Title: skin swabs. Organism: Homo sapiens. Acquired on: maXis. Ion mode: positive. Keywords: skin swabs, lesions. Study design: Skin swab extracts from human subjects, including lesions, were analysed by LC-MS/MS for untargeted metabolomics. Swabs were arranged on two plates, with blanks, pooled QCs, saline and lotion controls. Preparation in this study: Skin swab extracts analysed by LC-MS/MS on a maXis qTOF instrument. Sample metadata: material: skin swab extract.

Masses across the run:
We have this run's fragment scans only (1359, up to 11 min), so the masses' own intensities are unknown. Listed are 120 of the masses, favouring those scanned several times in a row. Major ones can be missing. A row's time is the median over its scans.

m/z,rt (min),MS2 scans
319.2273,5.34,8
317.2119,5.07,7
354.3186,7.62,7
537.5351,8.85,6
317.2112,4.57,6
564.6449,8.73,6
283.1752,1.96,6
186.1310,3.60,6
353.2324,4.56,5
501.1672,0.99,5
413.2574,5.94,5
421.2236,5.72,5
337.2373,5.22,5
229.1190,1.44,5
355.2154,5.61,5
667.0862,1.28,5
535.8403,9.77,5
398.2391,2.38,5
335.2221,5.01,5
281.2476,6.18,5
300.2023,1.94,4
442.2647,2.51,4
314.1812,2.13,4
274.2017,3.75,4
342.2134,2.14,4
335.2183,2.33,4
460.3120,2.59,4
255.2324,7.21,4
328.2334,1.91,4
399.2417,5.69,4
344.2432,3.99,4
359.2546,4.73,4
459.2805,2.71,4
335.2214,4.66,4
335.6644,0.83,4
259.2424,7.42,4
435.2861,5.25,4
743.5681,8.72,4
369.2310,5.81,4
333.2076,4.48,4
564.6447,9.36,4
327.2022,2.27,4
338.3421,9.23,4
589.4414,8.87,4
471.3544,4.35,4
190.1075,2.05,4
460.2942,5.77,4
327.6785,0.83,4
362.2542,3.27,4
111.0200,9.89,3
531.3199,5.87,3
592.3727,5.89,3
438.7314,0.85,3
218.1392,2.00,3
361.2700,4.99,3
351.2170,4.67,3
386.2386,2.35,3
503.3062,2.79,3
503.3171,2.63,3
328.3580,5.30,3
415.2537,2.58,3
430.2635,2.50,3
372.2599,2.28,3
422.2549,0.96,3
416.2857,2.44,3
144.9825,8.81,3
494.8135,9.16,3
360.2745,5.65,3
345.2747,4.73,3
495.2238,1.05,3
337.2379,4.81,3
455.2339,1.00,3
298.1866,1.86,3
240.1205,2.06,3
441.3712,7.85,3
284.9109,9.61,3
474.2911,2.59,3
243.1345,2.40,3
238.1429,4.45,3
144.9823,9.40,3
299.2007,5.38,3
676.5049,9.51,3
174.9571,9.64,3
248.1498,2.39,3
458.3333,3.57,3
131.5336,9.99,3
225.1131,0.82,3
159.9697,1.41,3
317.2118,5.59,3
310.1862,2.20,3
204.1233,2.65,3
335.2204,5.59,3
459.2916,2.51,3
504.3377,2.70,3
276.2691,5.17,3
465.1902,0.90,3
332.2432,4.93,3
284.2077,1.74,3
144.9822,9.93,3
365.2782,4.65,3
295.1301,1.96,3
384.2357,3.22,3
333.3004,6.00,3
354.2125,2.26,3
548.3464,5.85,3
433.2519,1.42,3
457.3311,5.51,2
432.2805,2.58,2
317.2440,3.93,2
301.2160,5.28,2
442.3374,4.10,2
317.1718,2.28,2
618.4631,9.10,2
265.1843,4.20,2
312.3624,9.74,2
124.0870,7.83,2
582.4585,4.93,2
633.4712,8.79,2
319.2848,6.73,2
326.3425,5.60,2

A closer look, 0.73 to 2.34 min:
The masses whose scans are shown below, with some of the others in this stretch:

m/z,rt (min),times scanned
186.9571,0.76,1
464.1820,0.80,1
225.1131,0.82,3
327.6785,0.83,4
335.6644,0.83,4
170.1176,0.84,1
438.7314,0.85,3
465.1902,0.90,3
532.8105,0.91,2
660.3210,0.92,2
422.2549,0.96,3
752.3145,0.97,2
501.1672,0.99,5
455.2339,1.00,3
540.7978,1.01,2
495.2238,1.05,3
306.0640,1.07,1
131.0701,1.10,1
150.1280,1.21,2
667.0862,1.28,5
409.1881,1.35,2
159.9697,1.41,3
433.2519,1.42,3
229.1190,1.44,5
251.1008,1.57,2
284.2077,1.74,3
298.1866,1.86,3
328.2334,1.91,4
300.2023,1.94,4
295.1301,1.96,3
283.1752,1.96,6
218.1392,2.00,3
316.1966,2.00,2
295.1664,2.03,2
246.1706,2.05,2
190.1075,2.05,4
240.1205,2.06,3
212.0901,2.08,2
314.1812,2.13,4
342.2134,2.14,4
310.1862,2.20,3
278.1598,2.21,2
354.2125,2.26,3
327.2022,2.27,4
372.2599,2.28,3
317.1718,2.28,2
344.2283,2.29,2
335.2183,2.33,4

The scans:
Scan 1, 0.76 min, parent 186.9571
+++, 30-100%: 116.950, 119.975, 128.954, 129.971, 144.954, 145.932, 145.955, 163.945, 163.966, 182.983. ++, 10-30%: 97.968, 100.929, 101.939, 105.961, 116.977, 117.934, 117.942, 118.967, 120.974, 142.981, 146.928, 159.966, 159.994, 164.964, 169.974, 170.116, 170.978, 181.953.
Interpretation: Reads as inorganic or metal-containing ion. This scan alone may not settle the call.

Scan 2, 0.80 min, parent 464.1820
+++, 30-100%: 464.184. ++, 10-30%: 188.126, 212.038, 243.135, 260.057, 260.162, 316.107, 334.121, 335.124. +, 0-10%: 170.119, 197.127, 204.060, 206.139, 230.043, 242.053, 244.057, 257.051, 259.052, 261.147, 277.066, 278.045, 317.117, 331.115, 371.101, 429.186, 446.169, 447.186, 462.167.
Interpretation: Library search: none. Formula candidates: C25H26N3O6+ 0.29. Losses from the precursor: H2O to 446.169.

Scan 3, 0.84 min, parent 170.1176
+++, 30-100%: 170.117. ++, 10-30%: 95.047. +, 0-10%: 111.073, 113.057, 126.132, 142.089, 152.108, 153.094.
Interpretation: Tentative composition C9H16NO2+.

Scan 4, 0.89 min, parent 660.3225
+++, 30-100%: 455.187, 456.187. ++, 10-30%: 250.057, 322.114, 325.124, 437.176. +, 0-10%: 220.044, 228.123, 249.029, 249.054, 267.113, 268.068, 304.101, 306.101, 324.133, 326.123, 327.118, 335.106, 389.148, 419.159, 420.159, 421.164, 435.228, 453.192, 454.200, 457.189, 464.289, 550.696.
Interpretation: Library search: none. Formula candidates: C31H50NO14+ 0.20.

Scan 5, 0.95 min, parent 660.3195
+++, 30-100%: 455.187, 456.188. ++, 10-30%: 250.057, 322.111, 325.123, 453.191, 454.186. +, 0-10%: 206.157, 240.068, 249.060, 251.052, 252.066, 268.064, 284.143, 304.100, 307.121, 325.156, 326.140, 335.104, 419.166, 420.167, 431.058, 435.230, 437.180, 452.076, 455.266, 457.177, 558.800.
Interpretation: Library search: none. Formula candidates: C31H50NO14+ 0.12.

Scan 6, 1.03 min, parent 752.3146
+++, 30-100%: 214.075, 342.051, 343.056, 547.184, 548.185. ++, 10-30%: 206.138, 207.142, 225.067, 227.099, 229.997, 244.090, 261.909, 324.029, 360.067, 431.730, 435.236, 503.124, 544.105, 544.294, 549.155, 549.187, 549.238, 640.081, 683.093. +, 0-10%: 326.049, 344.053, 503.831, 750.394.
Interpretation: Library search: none. No confident formula. Losses from the precursor: C8H13NO5 to 549.238.

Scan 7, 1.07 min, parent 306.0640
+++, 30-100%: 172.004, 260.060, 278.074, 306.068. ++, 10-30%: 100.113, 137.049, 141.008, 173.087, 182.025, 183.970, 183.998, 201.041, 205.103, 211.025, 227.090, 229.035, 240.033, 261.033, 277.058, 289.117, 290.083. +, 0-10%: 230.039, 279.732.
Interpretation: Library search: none. No confident formula. Losses from the precursor: CH2O2 to 260.060. Low-mass fragments fit 100.113 C6H14N+.

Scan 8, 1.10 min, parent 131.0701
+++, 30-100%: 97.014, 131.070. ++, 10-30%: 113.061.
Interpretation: The ion is C6H11O3+. This scan alone may not settle the call.

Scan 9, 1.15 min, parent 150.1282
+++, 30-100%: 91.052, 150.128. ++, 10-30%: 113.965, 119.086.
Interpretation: The ion is C10H16N+.

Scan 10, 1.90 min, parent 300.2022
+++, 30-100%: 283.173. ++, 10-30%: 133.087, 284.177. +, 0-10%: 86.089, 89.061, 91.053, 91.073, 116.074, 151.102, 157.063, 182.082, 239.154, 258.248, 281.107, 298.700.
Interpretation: C12H26O7, seen as [M+NH4]+; assigned to Hexaethylene glycol, OCCOCCOCCOCCOCCOCCO.
Chance of each structure for C12H26O7 [M+NH4]+:
  Hexaethylene glycol, OCCOCCOCCOCCOCCOCCO, p=0.91
  something else, p=0.09
Fragment ions:
  89.061: C4H9O2+ from *CCOCCO
  91.053: C7H7+
  91.073: C4H11O2+ from *CCOCCO
  133.087: C6H13O3+ from *CCOCCOCCO
  283.173: C12H27O7+ (loss of NH3)

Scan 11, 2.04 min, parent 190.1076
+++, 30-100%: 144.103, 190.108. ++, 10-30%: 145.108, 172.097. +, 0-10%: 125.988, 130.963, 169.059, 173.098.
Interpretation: The ion is C8H16NO4+. Class: Carboxylic acids and derivatives.
Fragment ions:
  144.103: C7H14NO2+ (loss of CH2O2)
  172.097: C8H14NO3+ (loss of H2O)
  190.108: C8H16NO4+ precursor

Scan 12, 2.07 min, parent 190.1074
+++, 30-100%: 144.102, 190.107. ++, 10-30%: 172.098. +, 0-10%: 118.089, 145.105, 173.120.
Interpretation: The ion is C8H16NO4+.
Fragment ions:
  144.102: C7H14NO2+ (loss of CH2O2)
  172.098: C8H14NO3+ (loss of H2O)
  190.107: C8H16NO4+ precursor

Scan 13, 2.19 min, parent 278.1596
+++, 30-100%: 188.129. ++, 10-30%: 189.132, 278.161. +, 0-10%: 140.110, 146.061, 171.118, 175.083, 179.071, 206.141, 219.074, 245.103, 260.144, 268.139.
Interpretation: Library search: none. Formula candidates: C12H24NO6+ 0.43.

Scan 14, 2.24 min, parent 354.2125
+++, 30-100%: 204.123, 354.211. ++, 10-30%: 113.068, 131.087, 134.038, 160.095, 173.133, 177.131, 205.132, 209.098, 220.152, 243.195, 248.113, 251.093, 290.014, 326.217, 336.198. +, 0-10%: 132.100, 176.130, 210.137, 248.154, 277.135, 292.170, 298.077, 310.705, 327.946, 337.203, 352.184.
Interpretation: Ion C15H32NO8+, likely [M+H]+ of C15H31NO8; structure open. This scan alone may not settle the call.
Fragment ions:
  131.087: C10H11+
  132.100: C6H14NO2+
  160.095: C7H14NO3+
  173.133: C13H17+
  176.130: C8H18NO3+
  204.123: C9H18NO4+
  220.152: C10H22NO4+
  243.195: C14H27O3+
  326.217: C14H32NO7+ (loss of CO)
  336.198: C15H30NO7+ (loss of H2O)
  354.211: C15H32NO8+ precursor

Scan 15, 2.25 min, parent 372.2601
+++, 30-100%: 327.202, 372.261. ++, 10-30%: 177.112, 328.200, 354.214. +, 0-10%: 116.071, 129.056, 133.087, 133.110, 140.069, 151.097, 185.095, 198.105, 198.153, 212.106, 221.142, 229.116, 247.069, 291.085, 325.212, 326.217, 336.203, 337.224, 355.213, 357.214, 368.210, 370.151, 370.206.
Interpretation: Tentative composition C16H38NO8+. The call may need more than this one scan.
Fragment ions:
  129.056: C6H9O3+
  133.087: C6H13O3+
  151.097: C6H15O4+
  177.112: C8H17O4+
  326.217: C14H32NO7+ (loss of C2H6O)
  327.202: C14H31O8+ (loss of C2H7N)
  328.200: C13H30NO8+ (loss of C3H8)
  337.224: C16H33O7+ (loss of H2O + NH3)
  372.261: C16H38NO8+ precursor

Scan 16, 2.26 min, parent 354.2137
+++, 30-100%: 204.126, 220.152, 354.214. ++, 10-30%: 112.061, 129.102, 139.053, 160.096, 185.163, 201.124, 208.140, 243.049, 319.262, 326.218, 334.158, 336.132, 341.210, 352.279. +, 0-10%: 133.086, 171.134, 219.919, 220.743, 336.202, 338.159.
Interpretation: The ion is C15H32NO8+. This scan alone may not settle the call.

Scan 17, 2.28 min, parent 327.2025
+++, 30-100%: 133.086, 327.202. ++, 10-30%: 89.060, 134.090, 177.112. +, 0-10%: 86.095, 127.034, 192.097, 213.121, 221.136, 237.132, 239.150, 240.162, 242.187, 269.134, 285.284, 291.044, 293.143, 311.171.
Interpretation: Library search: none. Formula candidates: C15H27N4O4+ 0.11. Low-mass fragments fit 89.060 C4H9O2+, 86.095 C5H12N+.

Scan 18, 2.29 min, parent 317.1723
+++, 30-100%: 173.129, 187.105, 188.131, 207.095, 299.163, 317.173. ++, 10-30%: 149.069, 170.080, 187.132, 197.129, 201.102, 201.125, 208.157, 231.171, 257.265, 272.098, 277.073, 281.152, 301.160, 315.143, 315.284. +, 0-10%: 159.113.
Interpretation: Tentative composition C14H25N2O6+. This scan alone may not settle the call.
Fragment ions:
  159.113: C7H15N2O2+
  170.080: C8H12NO3+
  173.129: C8H17N2O2+
  187.105: C8H15N2O3+
  187.132: C10H19O3+
  197.129: C10H17N2O2+
  201.102: C12H13N2O+
  201.125: C9H17N2O3+
  207.095: C7H15N2O5+
  231.171: C11H23N2O3+ (loss of C3H2O3)
  281.152: C14H21N2O4+ (loss of 2 H2O)
  299.163: C14H23N2O5+ (loss of H2O)
  317.173: C14H25N2O6+ precursor

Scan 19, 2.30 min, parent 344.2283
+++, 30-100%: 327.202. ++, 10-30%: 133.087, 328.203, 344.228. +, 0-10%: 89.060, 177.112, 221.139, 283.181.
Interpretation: C14H30O8, seen as [M+NH4]+; assigned to heptaethylene glycol, OCCOCCOCCOCCOCCOCCOCCO.
Chance of each structure for C14H30O8 [M+NH4]+:
  heptaethylene glycol, OCCOCCOCCOCCOCCOCCOCCO, p=0.97
  something else, p=0.03
Fragment ions:
  133.087: C6H13O3+ from *CCOCCOCCO
  177.112: C8H17O4+ from *CCOCCOCCOCCO
  327.202: C14H31O8+ (loss of NH3)
  344.228: C14H34NO8+ precursor

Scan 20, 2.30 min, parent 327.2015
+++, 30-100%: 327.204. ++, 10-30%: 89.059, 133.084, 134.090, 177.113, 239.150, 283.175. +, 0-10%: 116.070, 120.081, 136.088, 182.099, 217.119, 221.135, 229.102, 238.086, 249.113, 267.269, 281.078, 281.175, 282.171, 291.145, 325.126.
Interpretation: Elutes with scan 19, and together they fit one molecule, C14H30O8, as [M+NH4]+ there and [M+H]+ here. From this scan alone: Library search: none. No confident formula. Low-mass fragments fit 116.070 C5H10NO2+, 89.059 C4H9O2+.

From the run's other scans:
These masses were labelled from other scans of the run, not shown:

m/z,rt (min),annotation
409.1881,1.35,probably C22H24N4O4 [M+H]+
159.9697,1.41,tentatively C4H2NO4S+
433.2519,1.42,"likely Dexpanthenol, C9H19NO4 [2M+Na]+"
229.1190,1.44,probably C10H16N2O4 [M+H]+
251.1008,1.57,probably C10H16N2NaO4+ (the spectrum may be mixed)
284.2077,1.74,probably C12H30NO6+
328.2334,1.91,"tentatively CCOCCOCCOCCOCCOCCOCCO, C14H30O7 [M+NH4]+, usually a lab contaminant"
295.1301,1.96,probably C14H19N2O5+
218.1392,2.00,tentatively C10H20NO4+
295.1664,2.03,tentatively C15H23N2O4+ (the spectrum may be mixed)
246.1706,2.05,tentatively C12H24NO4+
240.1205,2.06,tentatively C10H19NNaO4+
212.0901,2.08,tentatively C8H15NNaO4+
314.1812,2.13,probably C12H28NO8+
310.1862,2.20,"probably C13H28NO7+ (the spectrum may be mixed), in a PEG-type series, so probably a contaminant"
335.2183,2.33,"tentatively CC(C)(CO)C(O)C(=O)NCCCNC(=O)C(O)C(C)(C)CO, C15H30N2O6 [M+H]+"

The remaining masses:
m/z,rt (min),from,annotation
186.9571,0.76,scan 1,probably an inorganic or metal-containing ion
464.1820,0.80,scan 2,unassigned
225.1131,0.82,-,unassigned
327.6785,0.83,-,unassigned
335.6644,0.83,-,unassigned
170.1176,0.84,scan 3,tentatively C9H16NO2+
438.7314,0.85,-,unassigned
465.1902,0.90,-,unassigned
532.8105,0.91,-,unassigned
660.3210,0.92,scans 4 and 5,unassigned
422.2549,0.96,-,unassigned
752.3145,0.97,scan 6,unassigned
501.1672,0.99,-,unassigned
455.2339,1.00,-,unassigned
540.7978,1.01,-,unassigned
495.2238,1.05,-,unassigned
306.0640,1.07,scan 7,unassigned
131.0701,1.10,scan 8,probably C6H11O3+
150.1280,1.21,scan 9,probably C10H16N+
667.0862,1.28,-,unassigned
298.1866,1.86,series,"probably a PEG-type polymer or detergent, in a series with steps of C2H4O"
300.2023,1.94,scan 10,"Hexaethylene glycol, C12H26O7 [M+NH4]+, usually a lab contaminant"
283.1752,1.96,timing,"probably [M+H]+ of the molecule that gives 300.2023 (Hexaethylene glycol), usually a lab contaminant"
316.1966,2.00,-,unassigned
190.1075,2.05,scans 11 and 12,C8H16NO4+
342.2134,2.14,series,"probably a PEG-type polymer or detergent, in a series with steps of C2H4O"
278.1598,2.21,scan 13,unassigned
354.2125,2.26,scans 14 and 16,"probably C15H31NO8 [M+H]+, in a PEG-type series, so probably a contaminant"
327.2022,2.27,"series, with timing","probably [M+H]+ of the molecule that gives 344.2283 (heptaethylene glycol), usually a lab contaminant"
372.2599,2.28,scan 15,tentatively C16H38NO8+
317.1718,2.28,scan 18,tentatively C14H25N2O6+
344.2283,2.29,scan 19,"heptaethylene glycol, C14H30O8 [M+NH4]+, usually a lab contaminant"

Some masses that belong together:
- At 1.94 min, 2 masses probably come from one molecule, Hexaethylene glycol (C12H26O7), usually a lab contaminant: 300.2023 [M+NH4]+ and 283.1752 [M+H]+.
- At 2.29 min, 2 masses probably come from one molecule, heptaethylene glycol (C14H30O8), usually a lab contaminant: 344.2283 [M+NH4]+ and 327.2022 [M+H]+.